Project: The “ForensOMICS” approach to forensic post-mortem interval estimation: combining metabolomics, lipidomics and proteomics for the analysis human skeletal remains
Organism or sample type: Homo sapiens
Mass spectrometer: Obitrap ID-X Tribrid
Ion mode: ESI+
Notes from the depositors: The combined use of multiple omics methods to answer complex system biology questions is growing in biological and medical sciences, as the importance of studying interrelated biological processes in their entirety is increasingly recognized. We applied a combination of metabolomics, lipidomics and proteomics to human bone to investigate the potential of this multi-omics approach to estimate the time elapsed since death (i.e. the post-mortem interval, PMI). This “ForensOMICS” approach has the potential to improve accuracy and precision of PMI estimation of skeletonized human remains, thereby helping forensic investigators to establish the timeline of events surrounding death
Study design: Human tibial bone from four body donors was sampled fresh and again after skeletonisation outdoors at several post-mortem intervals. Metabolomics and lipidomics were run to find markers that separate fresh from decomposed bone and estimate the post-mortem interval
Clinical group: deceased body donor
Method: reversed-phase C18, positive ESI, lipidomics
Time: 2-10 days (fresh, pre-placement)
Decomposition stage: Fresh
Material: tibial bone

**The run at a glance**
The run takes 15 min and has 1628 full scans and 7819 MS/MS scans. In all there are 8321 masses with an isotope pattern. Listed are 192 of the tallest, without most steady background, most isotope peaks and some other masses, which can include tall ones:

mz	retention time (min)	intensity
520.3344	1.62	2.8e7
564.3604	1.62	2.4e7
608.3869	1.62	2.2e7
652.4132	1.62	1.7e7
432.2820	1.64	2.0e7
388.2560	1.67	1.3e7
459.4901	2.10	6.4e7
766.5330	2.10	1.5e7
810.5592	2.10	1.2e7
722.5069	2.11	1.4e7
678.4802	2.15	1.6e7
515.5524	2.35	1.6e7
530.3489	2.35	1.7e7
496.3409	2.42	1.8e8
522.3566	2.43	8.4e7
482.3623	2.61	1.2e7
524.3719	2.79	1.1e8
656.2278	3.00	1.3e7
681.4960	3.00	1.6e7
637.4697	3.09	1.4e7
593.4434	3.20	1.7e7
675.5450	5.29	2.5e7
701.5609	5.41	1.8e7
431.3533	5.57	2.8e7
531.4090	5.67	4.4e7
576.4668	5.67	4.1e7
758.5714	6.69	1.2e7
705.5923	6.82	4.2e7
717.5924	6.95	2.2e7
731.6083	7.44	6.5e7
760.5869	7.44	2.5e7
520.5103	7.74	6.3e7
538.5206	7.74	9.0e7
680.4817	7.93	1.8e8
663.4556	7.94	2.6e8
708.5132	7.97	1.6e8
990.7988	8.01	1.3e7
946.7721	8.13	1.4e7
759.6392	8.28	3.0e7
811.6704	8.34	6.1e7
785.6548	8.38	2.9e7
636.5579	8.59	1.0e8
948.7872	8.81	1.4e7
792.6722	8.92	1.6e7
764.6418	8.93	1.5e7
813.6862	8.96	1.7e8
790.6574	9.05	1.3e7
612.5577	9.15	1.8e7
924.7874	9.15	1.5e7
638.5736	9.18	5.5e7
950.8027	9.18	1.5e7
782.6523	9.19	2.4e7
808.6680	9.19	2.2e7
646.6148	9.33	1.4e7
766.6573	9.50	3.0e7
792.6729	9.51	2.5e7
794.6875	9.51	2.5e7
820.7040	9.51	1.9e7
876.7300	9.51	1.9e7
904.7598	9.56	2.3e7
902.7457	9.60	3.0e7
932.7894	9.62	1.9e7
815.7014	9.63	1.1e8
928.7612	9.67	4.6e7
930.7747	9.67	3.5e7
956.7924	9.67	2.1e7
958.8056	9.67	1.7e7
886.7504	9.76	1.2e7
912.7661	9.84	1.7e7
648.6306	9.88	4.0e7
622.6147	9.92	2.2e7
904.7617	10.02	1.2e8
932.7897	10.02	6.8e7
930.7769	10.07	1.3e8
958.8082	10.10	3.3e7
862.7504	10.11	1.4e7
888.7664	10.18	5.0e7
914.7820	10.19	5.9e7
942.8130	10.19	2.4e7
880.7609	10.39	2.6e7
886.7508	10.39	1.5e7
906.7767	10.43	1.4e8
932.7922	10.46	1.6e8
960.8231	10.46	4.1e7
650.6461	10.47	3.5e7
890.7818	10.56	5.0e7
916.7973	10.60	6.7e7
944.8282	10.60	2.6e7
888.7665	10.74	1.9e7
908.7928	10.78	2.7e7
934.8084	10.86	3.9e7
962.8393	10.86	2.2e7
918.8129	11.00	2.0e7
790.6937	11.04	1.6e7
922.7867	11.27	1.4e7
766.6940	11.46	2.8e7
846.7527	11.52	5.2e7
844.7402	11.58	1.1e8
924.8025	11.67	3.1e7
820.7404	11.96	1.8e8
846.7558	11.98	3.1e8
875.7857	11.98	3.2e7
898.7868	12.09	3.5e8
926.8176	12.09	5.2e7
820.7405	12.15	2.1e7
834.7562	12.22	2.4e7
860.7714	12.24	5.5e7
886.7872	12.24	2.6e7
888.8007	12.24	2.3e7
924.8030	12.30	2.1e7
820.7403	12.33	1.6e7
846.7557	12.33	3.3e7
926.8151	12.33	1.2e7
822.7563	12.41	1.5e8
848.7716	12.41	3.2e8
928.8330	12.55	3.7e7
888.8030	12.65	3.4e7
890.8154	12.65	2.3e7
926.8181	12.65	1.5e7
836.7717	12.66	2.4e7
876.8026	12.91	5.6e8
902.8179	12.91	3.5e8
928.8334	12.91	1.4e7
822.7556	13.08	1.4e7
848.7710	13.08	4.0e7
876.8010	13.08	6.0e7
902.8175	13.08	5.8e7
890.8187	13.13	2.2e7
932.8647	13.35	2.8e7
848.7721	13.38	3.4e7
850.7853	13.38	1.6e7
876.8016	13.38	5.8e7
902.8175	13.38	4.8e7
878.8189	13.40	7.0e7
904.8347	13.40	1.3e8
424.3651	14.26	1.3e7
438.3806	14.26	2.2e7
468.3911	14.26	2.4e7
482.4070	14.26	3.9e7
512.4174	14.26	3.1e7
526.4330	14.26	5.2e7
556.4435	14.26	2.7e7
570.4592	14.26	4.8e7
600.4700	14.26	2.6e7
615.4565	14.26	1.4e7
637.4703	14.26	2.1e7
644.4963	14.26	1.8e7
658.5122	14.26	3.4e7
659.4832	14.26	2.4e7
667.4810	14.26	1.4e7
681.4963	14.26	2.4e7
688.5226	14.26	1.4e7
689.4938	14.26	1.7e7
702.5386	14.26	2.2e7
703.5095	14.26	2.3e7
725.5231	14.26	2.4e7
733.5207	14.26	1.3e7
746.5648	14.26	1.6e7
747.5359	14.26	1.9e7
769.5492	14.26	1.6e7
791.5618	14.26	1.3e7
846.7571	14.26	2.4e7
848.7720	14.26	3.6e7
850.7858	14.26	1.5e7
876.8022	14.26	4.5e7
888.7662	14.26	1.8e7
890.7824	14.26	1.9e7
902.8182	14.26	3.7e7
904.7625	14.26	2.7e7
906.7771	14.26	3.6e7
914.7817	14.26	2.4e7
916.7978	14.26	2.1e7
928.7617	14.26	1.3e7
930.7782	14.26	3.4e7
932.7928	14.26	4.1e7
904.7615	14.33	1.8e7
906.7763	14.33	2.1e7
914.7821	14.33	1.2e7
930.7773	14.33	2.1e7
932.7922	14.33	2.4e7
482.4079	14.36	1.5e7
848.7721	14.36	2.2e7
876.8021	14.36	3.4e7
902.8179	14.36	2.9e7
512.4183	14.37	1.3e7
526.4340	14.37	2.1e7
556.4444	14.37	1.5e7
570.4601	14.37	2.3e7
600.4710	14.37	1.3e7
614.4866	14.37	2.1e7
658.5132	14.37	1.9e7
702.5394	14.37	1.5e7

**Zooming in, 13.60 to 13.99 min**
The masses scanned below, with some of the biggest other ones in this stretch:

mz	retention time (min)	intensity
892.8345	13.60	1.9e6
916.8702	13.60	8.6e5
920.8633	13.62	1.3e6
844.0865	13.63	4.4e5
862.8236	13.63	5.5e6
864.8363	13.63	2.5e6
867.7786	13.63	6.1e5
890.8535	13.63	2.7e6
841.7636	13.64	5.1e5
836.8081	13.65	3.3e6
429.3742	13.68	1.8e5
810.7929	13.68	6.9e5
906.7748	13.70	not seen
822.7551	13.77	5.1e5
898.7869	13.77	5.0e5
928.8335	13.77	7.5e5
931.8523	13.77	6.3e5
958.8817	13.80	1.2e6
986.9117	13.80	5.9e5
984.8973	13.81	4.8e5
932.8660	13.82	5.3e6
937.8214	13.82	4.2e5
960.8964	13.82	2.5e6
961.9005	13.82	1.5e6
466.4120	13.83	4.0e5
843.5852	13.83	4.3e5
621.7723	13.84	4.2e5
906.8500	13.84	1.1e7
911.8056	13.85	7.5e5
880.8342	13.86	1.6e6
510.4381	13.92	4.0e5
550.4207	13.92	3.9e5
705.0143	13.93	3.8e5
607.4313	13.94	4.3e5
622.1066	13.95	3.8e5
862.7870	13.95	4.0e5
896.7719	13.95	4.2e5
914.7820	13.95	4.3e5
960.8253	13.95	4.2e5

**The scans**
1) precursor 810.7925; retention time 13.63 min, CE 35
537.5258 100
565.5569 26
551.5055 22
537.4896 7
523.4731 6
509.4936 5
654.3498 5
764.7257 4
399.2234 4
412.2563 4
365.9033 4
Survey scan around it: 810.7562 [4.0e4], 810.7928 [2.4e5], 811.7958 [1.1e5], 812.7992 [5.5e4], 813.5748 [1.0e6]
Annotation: Best ion formula, uncertain: C51H104NO5+.
Peaks:
- 509.4936 = C33H65O3+
- 537.5258 = C35H69O3+
- 565.5569 = C37H73O3+

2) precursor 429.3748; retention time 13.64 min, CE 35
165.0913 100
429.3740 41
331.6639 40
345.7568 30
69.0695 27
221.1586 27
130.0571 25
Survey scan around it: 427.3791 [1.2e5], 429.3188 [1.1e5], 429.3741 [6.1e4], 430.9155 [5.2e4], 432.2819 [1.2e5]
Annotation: Best ion formula, uncertain: C29H49O2+. A better scan would help confirm this. The spectrum may be mixed.
Peaks:
- 69.0695 = C5H9+
- 165.0913 = C10H13O2+
- 429.3740 = precursor

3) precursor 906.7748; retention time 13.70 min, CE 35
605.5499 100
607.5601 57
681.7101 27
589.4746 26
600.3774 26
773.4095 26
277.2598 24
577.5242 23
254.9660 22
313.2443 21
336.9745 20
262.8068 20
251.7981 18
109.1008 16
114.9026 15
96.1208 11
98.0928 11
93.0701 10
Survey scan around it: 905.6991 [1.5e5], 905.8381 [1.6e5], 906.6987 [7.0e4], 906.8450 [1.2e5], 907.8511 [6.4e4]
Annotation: The ion is C55H104NO8+. A better scan would help confirm this.

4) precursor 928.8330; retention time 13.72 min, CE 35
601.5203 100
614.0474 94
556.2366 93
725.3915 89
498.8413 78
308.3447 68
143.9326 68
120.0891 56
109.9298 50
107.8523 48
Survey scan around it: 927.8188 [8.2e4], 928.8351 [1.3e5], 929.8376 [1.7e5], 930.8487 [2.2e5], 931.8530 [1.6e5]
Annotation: Likely formula C59H106O6 ([M+NH4]+, ion C59H110NO6+). Some main peaks are unassigned, so the spectrum may be mixed.

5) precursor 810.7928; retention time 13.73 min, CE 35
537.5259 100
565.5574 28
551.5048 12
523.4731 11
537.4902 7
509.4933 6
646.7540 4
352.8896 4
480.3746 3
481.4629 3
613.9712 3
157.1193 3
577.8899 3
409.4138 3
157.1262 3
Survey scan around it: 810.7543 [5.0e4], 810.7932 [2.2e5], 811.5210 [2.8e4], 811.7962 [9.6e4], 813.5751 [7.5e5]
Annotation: Best ion formula, uncertain: C51H104NO5+.
Peaks:
- 509.4933 = C33H65O3+
- 537.5259 = C35H69O3+
- 565.5574 = C37H73O3+

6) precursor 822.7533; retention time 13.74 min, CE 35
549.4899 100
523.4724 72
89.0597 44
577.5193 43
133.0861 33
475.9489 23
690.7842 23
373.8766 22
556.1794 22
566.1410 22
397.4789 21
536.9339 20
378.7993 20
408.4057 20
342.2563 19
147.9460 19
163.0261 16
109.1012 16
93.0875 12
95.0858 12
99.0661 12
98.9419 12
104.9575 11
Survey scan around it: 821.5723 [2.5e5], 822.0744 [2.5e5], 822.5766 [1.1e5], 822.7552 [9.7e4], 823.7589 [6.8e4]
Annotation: Best ion formula, uncertain: C51H100NO6+. Class: Glycerolipids. The spectrum may be mixed.
Peaks:
- 95.0858 = C7H11+
- 109.1012 = C8H13+
- 342.2563 = C23H34O2+•
- 523.4724 = C33H63O4+
- 549.4899 = C35H65O4+
- 577.5193 = C37H69O4+
- 690.7842 = C48H100N+

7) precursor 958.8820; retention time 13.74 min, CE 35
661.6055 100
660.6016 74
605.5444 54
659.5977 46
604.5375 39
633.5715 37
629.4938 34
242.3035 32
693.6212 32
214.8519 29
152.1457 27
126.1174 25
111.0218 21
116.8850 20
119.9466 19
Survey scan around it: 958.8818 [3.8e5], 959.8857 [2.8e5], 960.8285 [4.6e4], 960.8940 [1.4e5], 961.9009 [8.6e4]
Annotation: The ion is C61H116NO6+.

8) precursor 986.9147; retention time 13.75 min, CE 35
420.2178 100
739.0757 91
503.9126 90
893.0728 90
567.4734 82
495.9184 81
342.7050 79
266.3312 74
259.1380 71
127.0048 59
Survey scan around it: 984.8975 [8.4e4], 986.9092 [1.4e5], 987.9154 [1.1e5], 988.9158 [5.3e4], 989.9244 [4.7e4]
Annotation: Best ion formula, uncertain: C63H120NO6+. Some main peaks are unassigned, so the spectrum may be mixed.

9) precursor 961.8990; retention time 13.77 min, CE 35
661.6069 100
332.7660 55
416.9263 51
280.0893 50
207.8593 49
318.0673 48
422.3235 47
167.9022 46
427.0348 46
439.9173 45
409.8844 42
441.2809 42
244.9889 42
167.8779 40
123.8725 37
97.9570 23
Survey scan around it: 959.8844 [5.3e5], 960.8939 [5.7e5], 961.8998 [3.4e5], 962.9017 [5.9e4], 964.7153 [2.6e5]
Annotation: Best ion formula, uncertain: C61H118NO6+. What was isolated is the M+1 isotope of that ion.

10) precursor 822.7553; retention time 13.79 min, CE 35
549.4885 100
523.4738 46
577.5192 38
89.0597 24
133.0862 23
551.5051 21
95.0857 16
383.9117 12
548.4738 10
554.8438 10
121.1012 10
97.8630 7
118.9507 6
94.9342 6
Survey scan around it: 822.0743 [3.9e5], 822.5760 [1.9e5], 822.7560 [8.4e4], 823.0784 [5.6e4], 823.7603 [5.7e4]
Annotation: Likely formula C51H96O6 ([M+NH4]+, ion C51H100NO6+). Class: Glycerolipids.
Peaks:
- 95.0857 = C7H11+
- 121.1012 = C9H13+
- 523.4738 = C33H63O4+
- 549.4885 = C35H65O4+
- 551.5051 = C35H67O4+
- 577.5192 = C37H69O4+

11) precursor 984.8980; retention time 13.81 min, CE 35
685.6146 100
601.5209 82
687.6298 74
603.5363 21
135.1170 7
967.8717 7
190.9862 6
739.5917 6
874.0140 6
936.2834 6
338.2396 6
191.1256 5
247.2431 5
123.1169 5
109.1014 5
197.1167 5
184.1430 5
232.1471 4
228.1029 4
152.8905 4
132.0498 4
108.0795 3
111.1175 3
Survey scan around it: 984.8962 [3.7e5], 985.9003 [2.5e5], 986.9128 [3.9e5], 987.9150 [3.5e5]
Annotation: triacylglycerol; TG 60:4; C63H114O6; [M+NH4]+.
Peaks:
- 109.1014 = C8H13+
- 123.1169 = C9H15+
- 135.1170 = C10H15+
- 197.1167 = C11H17O3+
- 228.1029 = C14H14NO2+
- 247.2431 = C18H31+
- 601.5209 = C39H69O4+
- 603.5363 = C39H71O4+
- 685.6146 = C45H81O4+
- 687.6298 = C45H83O4+
- 967.8717 = C63H115O6+ (NH3 lost)

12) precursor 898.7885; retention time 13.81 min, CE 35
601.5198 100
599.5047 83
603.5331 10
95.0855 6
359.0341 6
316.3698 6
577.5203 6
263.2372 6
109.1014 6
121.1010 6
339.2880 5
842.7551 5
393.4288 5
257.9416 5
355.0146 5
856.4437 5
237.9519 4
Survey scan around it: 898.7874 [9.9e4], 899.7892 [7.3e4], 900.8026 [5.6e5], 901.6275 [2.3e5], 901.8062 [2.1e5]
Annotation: Likely formula C57H100O6 ([M+NH4]+, ion C57H104NO6+). Class: Glycerolipids.
Peaks:
- 95.0855 = C7H11+
- 109.1014 = C8H13+
- 121.1010 = C9H13+
- 263.2372 = C18H31O+
- 577.5203 = C37H69O4+
- 599.5047 = C39H67O4+
- 601.5198 = C39H69O4+
- 603.5331 = C39H71O4+

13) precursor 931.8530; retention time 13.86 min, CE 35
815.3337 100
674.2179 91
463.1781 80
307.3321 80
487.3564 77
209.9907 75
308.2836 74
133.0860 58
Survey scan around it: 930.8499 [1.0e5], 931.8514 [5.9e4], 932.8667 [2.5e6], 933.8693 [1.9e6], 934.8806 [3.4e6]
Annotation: Best ion formula, uncertain: C59H112NO6+. What was isolated is the M+1 isotope of that ion. The spectrum may be mixed.

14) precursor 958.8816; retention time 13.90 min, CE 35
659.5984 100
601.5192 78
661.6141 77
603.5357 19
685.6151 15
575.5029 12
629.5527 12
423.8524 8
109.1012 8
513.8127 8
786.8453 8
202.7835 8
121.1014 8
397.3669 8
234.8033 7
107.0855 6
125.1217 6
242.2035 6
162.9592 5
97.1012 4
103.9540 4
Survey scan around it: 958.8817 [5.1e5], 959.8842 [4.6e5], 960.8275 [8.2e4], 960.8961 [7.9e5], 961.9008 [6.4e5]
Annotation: Lipid: TG 58:3 (C61H112O6, [M+NH4]+). Sum composition; the individual chains are not resolved.
Peaks:
- 97.1012 = C7H13+
- 107.0855 = C8H11+
- 109.1012 = C8H13+
- 121.1014 = C9H13+
- 397.3669 = C25H49O3+
- 575.5029 = C37H67O4+
- 601.5192 = C39H69O4+
- 603.5357 = C39H71O4+
- 629.5527 = C41H73O4+
- 659.5984 = C43H79O4+
- 661.6141 = C43H81O4+
- 685.6151 = C45H81O4+
- 786.8453 = C54H108NO+

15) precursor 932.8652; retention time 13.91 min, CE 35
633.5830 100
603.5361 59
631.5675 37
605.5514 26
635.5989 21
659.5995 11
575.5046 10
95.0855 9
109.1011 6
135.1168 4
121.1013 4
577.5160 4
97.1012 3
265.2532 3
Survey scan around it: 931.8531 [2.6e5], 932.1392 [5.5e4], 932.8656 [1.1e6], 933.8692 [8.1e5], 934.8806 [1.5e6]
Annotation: Level 3: TG 56:2 | C59H110O6 | [M+NH4]+.
Peaks:
- 95.0855 = C7H11+
- 109.1011 = C8H13+
- 121.1013 = C9H13+
- 135.1168 = C10H15+
- 575.5046 = C37H67O4+
- 603.5361 = C39H71O4+
- 605.5514 = C39H73O4+
- 631.5675 = C41H75O4+
- 633.5830 = C41H77O4+
- 635.5989 = C41H79O4+
- 659.5995 = C43H79O4+

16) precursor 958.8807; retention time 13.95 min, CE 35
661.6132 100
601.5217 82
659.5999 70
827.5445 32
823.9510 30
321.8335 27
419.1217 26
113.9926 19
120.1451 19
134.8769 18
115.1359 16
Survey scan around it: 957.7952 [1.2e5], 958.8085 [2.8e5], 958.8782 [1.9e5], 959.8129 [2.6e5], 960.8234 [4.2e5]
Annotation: Likely formula C61H112O6 ([M+NH4]+, ion C61H116NO6+). Class: Glycerolipids.
Peaks:
- 601.5217 = C39H69O4+
- 659.5999 = C43H79O4+
- 661.6132 = C43H81O4+

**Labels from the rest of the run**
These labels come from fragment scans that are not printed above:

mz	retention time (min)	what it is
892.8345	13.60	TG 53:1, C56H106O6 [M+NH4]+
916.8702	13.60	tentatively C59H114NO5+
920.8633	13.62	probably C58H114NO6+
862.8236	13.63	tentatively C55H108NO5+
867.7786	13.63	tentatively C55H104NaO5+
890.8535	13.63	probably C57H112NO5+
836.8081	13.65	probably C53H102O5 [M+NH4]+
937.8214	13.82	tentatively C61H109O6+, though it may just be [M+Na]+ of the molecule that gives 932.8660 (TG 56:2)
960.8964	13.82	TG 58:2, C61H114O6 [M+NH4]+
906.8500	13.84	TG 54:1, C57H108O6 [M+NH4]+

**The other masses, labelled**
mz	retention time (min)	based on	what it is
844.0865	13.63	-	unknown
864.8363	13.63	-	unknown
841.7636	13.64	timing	probably [M+Na]+ of the molecule that gives 836.8081 (C53H102O5)
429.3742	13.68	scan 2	tentatively C29H49O2+ (the spectrum may be mixed)
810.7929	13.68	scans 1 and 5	tentatively C51H104NO5+
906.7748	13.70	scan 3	probably C55H104NO8+ (not in the survey scan, so doubtful)
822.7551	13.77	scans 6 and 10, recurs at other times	probably C51H96O6 [M+NH4]+ (perhaps background, or a peak's tail)
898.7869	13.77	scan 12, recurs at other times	probably C57H100O6 [M+NH4]+ (perhaps background, or a peak's tail)
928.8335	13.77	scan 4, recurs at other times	probably C59H106O6 [M+NH4]+ (the spectrum may be mixed) (perhaps background, or a peak's tail)
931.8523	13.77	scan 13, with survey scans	probably an isotope peak of 930.8480
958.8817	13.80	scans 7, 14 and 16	TG 58:3, C61H112O6 [M+NH4]+
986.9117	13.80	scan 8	tentatively C63H120NO6+ (the spectrum may be mixed)
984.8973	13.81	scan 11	TG 60:4, C63H114O6 [M+NH4]+
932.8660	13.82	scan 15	TG 56:2, C59H110O6 [M+NH4]+
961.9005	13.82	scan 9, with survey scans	probably an isotope peak of 960.8964
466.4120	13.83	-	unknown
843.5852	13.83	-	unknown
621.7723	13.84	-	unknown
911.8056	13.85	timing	probably [M+Na]+ of the molecule that gives 906.8500 (TG 54:1)
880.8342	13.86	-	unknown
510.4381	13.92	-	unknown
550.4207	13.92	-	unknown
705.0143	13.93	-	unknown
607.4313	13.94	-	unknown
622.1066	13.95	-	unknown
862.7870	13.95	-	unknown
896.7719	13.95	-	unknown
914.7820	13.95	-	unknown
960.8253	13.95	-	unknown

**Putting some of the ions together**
- At 13.65 min, 2 masses probably come from one molecule, C53H102O5: 836.8081 [M+NH4]+ and 841.7636 [M+Na]+.
- At 13.84 min, 2 masses probably come from one molecule, TG 54:1 (C57H108O6): 906.8500 [M+NH4]+ and 911.8056 [M+Na]+.